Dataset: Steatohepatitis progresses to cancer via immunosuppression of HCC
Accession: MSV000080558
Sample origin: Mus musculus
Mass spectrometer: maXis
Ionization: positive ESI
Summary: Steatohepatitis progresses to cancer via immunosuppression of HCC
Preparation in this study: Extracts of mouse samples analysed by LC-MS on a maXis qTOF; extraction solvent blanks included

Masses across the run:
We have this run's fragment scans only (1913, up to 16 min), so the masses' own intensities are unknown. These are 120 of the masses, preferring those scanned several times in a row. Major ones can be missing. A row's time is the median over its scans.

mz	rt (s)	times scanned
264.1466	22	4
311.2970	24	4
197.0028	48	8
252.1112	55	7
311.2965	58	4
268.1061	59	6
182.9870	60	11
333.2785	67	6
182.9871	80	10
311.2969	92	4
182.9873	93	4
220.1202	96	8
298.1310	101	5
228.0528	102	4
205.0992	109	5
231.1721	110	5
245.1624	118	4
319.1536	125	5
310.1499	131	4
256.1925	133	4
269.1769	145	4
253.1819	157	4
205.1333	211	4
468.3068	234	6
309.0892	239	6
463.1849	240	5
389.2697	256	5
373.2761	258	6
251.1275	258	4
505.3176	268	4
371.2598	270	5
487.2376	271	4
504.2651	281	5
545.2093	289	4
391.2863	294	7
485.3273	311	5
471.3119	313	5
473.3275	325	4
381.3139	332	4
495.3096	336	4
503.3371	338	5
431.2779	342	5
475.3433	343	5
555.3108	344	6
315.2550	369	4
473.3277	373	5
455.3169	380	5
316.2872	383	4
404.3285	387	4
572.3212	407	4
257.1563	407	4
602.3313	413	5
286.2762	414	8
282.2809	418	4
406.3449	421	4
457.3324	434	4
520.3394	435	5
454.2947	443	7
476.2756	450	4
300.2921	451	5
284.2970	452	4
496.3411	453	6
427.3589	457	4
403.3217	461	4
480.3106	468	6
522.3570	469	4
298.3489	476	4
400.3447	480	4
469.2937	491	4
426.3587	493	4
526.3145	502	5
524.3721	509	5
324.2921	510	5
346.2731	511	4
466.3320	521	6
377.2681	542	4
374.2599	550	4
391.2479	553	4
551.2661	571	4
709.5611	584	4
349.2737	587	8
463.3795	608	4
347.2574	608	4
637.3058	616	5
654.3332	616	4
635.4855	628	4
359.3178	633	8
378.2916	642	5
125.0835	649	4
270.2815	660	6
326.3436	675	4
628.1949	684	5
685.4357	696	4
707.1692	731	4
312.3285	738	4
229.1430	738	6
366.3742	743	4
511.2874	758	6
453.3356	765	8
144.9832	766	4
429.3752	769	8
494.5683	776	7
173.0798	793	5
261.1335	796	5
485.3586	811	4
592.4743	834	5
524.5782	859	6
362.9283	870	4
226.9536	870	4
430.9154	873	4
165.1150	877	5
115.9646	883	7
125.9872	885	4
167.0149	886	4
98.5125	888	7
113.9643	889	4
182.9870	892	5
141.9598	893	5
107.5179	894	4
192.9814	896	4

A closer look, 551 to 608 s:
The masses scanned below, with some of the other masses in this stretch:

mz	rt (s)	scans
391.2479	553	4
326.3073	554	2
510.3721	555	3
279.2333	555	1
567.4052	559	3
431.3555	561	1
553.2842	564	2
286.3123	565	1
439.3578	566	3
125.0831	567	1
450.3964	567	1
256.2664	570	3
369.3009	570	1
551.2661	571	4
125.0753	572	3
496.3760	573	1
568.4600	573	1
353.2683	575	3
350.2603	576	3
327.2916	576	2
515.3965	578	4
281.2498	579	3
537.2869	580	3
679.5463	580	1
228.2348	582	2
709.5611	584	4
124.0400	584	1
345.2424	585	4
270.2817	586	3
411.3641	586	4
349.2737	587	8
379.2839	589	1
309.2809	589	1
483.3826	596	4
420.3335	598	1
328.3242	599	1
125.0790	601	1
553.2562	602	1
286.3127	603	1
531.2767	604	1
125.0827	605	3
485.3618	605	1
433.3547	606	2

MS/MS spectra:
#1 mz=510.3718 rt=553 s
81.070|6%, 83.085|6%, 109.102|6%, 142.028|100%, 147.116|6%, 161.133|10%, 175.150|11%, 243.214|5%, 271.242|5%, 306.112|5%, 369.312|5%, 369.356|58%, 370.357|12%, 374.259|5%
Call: Likely CC(C)CCCC(C)C1CCC2C3CC=C4CC(OP(=O)(O)OCCN)CCC4(C)C3CCC12C or a close isomer (C29H52NO4P, [M+H]+). Likely class: Steroids and steroid derivatives.
Possible structures for C29H52NO4P [M+H]+ (probability): CC(C)CCCC(C)C1CCC2C3CC=C4CC(OP(=O)(O)OCCN)CCC4(C)C3CCC12C (0.34); other (0.66)
Assigned peaks: 81.070 C6H9+; 83.085 C6H11+; 109.102 C8H13+; 147.116 C11H15+; 161.133 C12H17+; 271.242 C20H31+; 369.312 C26H41O+

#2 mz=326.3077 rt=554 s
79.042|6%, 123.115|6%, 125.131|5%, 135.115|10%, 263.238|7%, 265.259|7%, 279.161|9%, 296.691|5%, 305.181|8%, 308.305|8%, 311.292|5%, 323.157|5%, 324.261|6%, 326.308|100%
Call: Composition C20H40NO2+; not identified further. This scan alone may not settle the call.

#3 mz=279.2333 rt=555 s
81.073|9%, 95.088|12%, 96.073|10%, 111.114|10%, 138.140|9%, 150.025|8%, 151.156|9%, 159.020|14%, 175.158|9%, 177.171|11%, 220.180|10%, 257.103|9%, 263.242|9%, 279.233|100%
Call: Composition C18H31O2+; not identified further. This scan alone may not settle the call.

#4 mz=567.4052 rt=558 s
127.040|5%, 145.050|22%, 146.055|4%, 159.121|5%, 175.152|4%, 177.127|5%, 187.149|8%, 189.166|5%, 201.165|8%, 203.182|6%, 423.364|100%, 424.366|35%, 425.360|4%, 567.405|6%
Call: Tentative composition C36H55O5+.
Assigned peaks: 127.040 C6H7O3+; 145.050 C6H9O4+; 177.127 C12H17O+; 187.149 C14H19+; 189.166 C14H21+; 201.165 C15H21+; 423.364 C30H47O+; 425.360 C26H49O4+; 567.405 C36H55O5+ precursor

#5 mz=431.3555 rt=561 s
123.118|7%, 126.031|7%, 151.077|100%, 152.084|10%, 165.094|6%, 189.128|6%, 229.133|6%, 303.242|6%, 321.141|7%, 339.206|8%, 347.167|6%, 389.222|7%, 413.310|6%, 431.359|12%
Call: Likely formula C28H46O3 ([M+H]+, ion C28H47O3+). Likely class: Prenol lipids. This scan alone may not settle the call.
Possible structures for C28H46O3 [M+H]+ (probability): Cc1c(O)cc2c(c1C)OC(C)(C(=O)CCC(C)CCCC(C)CCCC(C)C)CC2 (in silico) (0.07); Cc1c(O)cc2c(c1C)OC(C)(CCCC(C)CCCC(C)CCCC(C)C)CC2=O (0.04); other (0.89)
Assigned peaks: 123.118 C9H15+; 151.077 C9H11O2+; 189.128 C13H17O+

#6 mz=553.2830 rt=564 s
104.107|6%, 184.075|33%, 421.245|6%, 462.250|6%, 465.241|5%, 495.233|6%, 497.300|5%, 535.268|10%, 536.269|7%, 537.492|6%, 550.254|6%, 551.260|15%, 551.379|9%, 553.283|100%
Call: Mass differences fit H2O to 535.268. Fragments with one fitting formula: 104.107 C5H14NO+. Possible markers: 104.107 (choline).

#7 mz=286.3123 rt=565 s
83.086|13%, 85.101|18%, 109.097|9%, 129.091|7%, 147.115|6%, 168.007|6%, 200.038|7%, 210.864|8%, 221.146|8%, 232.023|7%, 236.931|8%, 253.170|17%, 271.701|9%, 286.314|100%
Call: Fragments with one fitting formula: 85.101 C6H13+, 83.086 C6H11+.

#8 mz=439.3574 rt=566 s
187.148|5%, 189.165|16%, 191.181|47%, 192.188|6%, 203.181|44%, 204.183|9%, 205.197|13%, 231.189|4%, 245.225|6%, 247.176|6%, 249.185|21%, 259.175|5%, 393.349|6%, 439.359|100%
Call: Composition C30H47O2+; not identified further. Likely class: Prenol lipids.
Possible structures for C30H48O3 [M+H-H2O]+ (probability): Maprounic acid b805169k075, CC1CCC2(C)CCC3(C)C(=CCC4C5(C)CCC(O)C(C)(C)C5CCC43C)C2C1C(=O)O (0.09); Dulcioic acid, CC1C(C(=O)O)CCC2(C)CCC3(C)C(=CCC4C5(C)CCC(O)C(C)(C)C5CCC43C)C12 (0.07); other (0.84)
Assigned peaks: 187.148 C14H19+; 189.165 C14H21+; 191.181 C14H23+; 203.181 C15H23+; 205.197 C15H25+; 245.225 C18H29+; 249.185 C16H25O2+; 393.349 C29H45+; 439.359 C30H47O2+ precursor

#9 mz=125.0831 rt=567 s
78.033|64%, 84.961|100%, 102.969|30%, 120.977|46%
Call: Tentative composition C5H9N4+. This scan alone may not settle the call.

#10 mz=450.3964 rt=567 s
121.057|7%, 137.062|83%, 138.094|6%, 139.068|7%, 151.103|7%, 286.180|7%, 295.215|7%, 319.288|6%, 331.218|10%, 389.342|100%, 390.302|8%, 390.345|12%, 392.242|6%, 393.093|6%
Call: Tentative composition C28H52NO3+. This scan alone may not settle the call.

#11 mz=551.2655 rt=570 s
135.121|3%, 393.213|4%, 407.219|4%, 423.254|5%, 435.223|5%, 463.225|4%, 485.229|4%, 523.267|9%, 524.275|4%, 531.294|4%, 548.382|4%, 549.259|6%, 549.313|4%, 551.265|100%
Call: Mass differences fit CO to 523.267.

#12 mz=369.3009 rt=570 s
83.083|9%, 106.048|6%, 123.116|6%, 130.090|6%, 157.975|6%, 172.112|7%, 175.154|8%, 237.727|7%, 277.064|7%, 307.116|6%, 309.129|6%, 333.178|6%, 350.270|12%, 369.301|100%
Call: Tentative composition C22H41O4+. This scan alone may not settle the call.

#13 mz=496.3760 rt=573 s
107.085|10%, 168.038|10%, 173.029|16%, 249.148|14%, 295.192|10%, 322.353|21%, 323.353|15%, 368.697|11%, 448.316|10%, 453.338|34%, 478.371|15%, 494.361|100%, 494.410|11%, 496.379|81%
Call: Tentative composition C25H55NO6P+. This scan alone may not settle the call.

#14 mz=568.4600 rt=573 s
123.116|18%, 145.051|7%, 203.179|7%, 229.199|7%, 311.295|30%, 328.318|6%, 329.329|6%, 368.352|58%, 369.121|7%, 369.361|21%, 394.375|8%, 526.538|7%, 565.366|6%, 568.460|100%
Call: Likely formula C33H61NO6 ([M+H]+, ion C33H62NO6+). This scan alone may not settle the call.
Possible structures for C33H61NO6 [M+H]+ (probability): CCCCCCCCCCCCCCCCCC(=O)OCCN1C(C)(C)CC(OC(=O)CCC(=O)O)CC1(C)C (in silico) (0.16); other (0.84)
Assigned peaks: 123.116 C9H15+; 145.051 C6H9O4+; 203.179 C15H23+; 311.295 C20H39O2+; 328.318 C20H42NO2+; 368.352 C23H46NO2+; 568.460 C33H62NO6+ precursor

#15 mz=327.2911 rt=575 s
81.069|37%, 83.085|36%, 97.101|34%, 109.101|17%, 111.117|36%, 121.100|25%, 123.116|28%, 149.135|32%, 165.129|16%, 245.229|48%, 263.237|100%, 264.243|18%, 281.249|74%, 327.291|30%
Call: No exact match. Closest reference: FA 18:1 ethyl ester ([M+H]+ 311.2945), shifted by +15.9949 (+O). So [M+H]+ of C20H38O3. Treat the relationship as a lead only.
Assigned peaks: 81.069 C6H9+; 83.085 C6H11+; 97.101 C7H13+; 109.101 C8H13+; 111.117 C8H15+; 121.100 C9H13+; 123.116 C9H15+; 165.129 C11H17O+; 263.237 C18H31O+; 281.249 C18H33O2+; 327.291 C20H39O3+ precursor

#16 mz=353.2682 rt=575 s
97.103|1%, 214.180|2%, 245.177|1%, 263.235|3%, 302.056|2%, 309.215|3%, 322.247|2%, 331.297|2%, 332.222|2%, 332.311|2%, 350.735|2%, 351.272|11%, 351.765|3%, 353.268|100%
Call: Tentative composition C21H37O4+. This scan alone may not settle the call.

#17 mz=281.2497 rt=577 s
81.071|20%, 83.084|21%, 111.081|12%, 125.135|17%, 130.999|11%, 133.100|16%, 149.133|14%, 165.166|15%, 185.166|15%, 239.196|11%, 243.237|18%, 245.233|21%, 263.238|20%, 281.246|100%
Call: Tentative composition C18H33O2+.

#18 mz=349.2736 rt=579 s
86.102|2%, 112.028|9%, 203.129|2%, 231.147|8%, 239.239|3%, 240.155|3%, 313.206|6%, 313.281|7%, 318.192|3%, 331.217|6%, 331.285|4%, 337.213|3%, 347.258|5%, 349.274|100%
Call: Tentative composition C22H37O3+. This scan alone may not settle the call.

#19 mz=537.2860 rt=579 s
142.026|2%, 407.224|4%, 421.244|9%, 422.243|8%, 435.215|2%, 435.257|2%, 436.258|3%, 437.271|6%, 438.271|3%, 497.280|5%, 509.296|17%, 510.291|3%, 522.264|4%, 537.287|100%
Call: Likely formula C33H36N4O3 ([M+H]+, ion C33H37N4O3+). Likely class: Tetrapyrroles and derivatives.
Assigned peaks: 142.026 C4H4N3O3+; 407.224 C27H27N4+; 421.244 C26H33N2O3+; 435.215 C28H27N4O+; 435.257 C29H31N4+; 437.271 C29H33N4+; 497.280 C32H37N2O3+; 537.287 C33H37N4O3+ precursor

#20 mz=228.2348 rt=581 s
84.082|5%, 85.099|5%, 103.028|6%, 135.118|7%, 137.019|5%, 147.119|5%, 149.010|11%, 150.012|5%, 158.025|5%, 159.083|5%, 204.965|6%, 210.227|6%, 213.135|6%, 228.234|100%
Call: Tentative composition C14H30NO+. This scan alone may not settle the call.

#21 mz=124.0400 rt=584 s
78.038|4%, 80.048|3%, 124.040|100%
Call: Composition C6H6NO2+; not identified further. This scan alone may not settle the call.

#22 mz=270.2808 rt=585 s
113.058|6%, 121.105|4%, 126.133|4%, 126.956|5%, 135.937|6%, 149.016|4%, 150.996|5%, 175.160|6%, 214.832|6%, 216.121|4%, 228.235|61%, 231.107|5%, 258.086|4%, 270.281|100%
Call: Tentative composition C17H36NO+. This scan alone may not settle the call.

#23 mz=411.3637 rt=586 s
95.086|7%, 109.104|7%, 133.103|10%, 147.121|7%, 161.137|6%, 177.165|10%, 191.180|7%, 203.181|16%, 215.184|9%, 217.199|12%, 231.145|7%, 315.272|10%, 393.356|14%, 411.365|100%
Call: Composition C29H47O+; not identified further. This scan alone may not settle the call.

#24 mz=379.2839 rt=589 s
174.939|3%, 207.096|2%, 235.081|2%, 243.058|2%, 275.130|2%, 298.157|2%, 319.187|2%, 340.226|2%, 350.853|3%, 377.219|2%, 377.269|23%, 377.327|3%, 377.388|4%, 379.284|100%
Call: Composition C21H40NaO4+; not identified further. This ion alone may not settle the call.

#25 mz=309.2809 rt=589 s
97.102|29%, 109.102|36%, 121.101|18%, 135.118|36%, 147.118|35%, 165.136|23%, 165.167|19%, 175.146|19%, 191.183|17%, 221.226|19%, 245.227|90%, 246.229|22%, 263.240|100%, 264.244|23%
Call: Composition C20H37O2+; not identified further. Likely class: Fatty Acyls.
Assigned peaks: 97.102 C7H13+; 109.102 C8H13+; 121.101 C9H13+; 135.118 C10H15+; 147.118 C11H15+; 221.226 C16H29+; 245.227 C18H29+

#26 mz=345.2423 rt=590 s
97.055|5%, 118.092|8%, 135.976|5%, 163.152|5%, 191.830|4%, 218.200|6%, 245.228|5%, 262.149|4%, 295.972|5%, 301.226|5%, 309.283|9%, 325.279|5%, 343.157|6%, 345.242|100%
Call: Composition C20H34NaO3+; not identified further. This ion alone may not settle the call.

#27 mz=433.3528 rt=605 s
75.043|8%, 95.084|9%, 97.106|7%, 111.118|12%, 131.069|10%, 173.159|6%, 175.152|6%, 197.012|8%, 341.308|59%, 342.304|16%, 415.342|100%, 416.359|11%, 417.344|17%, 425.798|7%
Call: Tentative composition C24H49O6+.
Possible structures for C24H48O6 [M+H]+ (probability): 3-(2,3-Dihydroxypropoxy)-2-hydroxypropyl stearate, CCCCCCCCCCCCCCCCCC(=O)OCC(O)COCC(O)CO (0.32); CCCCCCCCCCCCCCCCCC(=O)OC(CO)COCC(O)CO (0.10); [2-(2,3-dihydroxypropoxy)-3-hydroxypropyl] octadecanoate, CCCCCCCCCCCCCCCCCC(=O)OCC(CO)OCC(O)CO (0.06); CC(C)CCCCCCCCCCCCCCC(=O)OCC(O)COCC(O)CO (0.05); other (0.47)
Assigned peaks: 75.043 C3H7O2+; 95.084 C7H11+; 111.118 C8H15+; 131.069 C6H11O3+; 341.308 C21H41O3+; 415.342 C24H47O5+

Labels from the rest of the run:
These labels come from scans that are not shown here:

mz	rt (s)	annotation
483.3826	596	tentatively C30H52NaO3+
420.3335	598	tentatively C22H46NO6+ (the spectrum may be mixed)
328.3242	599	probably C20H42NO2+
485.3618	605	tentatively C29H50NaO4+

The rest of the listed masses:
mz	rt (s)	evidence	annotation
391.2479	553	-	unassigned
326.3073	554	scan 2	probably C20H40NO2+
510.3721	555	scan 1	likely CC(C)CCCC(C)C1CCC2C3CC=C4CC(OP(=O)(O)OCCN)CCC4(C)C3CCC12C or an isomer, C29H52NO4P [M+H]+
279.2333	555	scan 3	probably C18H31O2+
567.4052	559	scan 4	tentatively C36H55O5+
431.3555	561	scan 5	probably C28H46O3 [M+H]+
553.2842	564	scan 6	unassigned
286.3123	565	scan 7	unassigned
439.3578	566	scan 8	C30H47O2+
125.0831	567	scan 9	tentatively C5H9N4+
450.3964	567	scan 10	tentatively C28H52NO3+
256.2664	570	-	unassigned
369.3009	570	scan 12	tentatively C22H41O4+
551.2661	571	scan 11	unassigned
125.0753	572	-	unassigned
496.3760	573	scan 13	tentatively C25H55NO6P+
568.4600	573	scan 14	probably C33H61NO6 [M+H]+
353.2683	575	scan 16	tentatively C21H37O4+
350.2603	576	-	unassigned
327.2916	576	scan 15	probably C20H38O3 [M+H]+
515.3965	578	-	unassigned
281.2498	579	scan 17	tentatively C18H33O2+
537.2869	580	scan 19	probably C33H36N4O3 [M+H]+
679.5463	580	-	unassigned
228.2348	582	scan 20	tentatively C14H30NO+
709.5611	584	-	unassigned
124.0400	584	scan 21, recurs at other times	probably C6H6NO2+ (perhaps background, or a peak's tail)
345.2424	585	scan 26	probably C20H34NaO3+
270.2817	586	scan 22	tentatively C17H36NO+
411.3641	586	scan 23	probably C29H47O+
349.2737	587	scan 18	tentatively C22H37O3+
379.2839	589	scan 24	probably C21H40NaO4+
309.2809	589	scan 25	C20H37O2+
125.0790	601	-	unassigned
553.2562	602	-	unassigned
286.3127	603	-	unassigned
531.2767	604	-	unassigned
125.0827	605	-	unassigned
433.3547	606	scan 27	tentatively C24H49O6+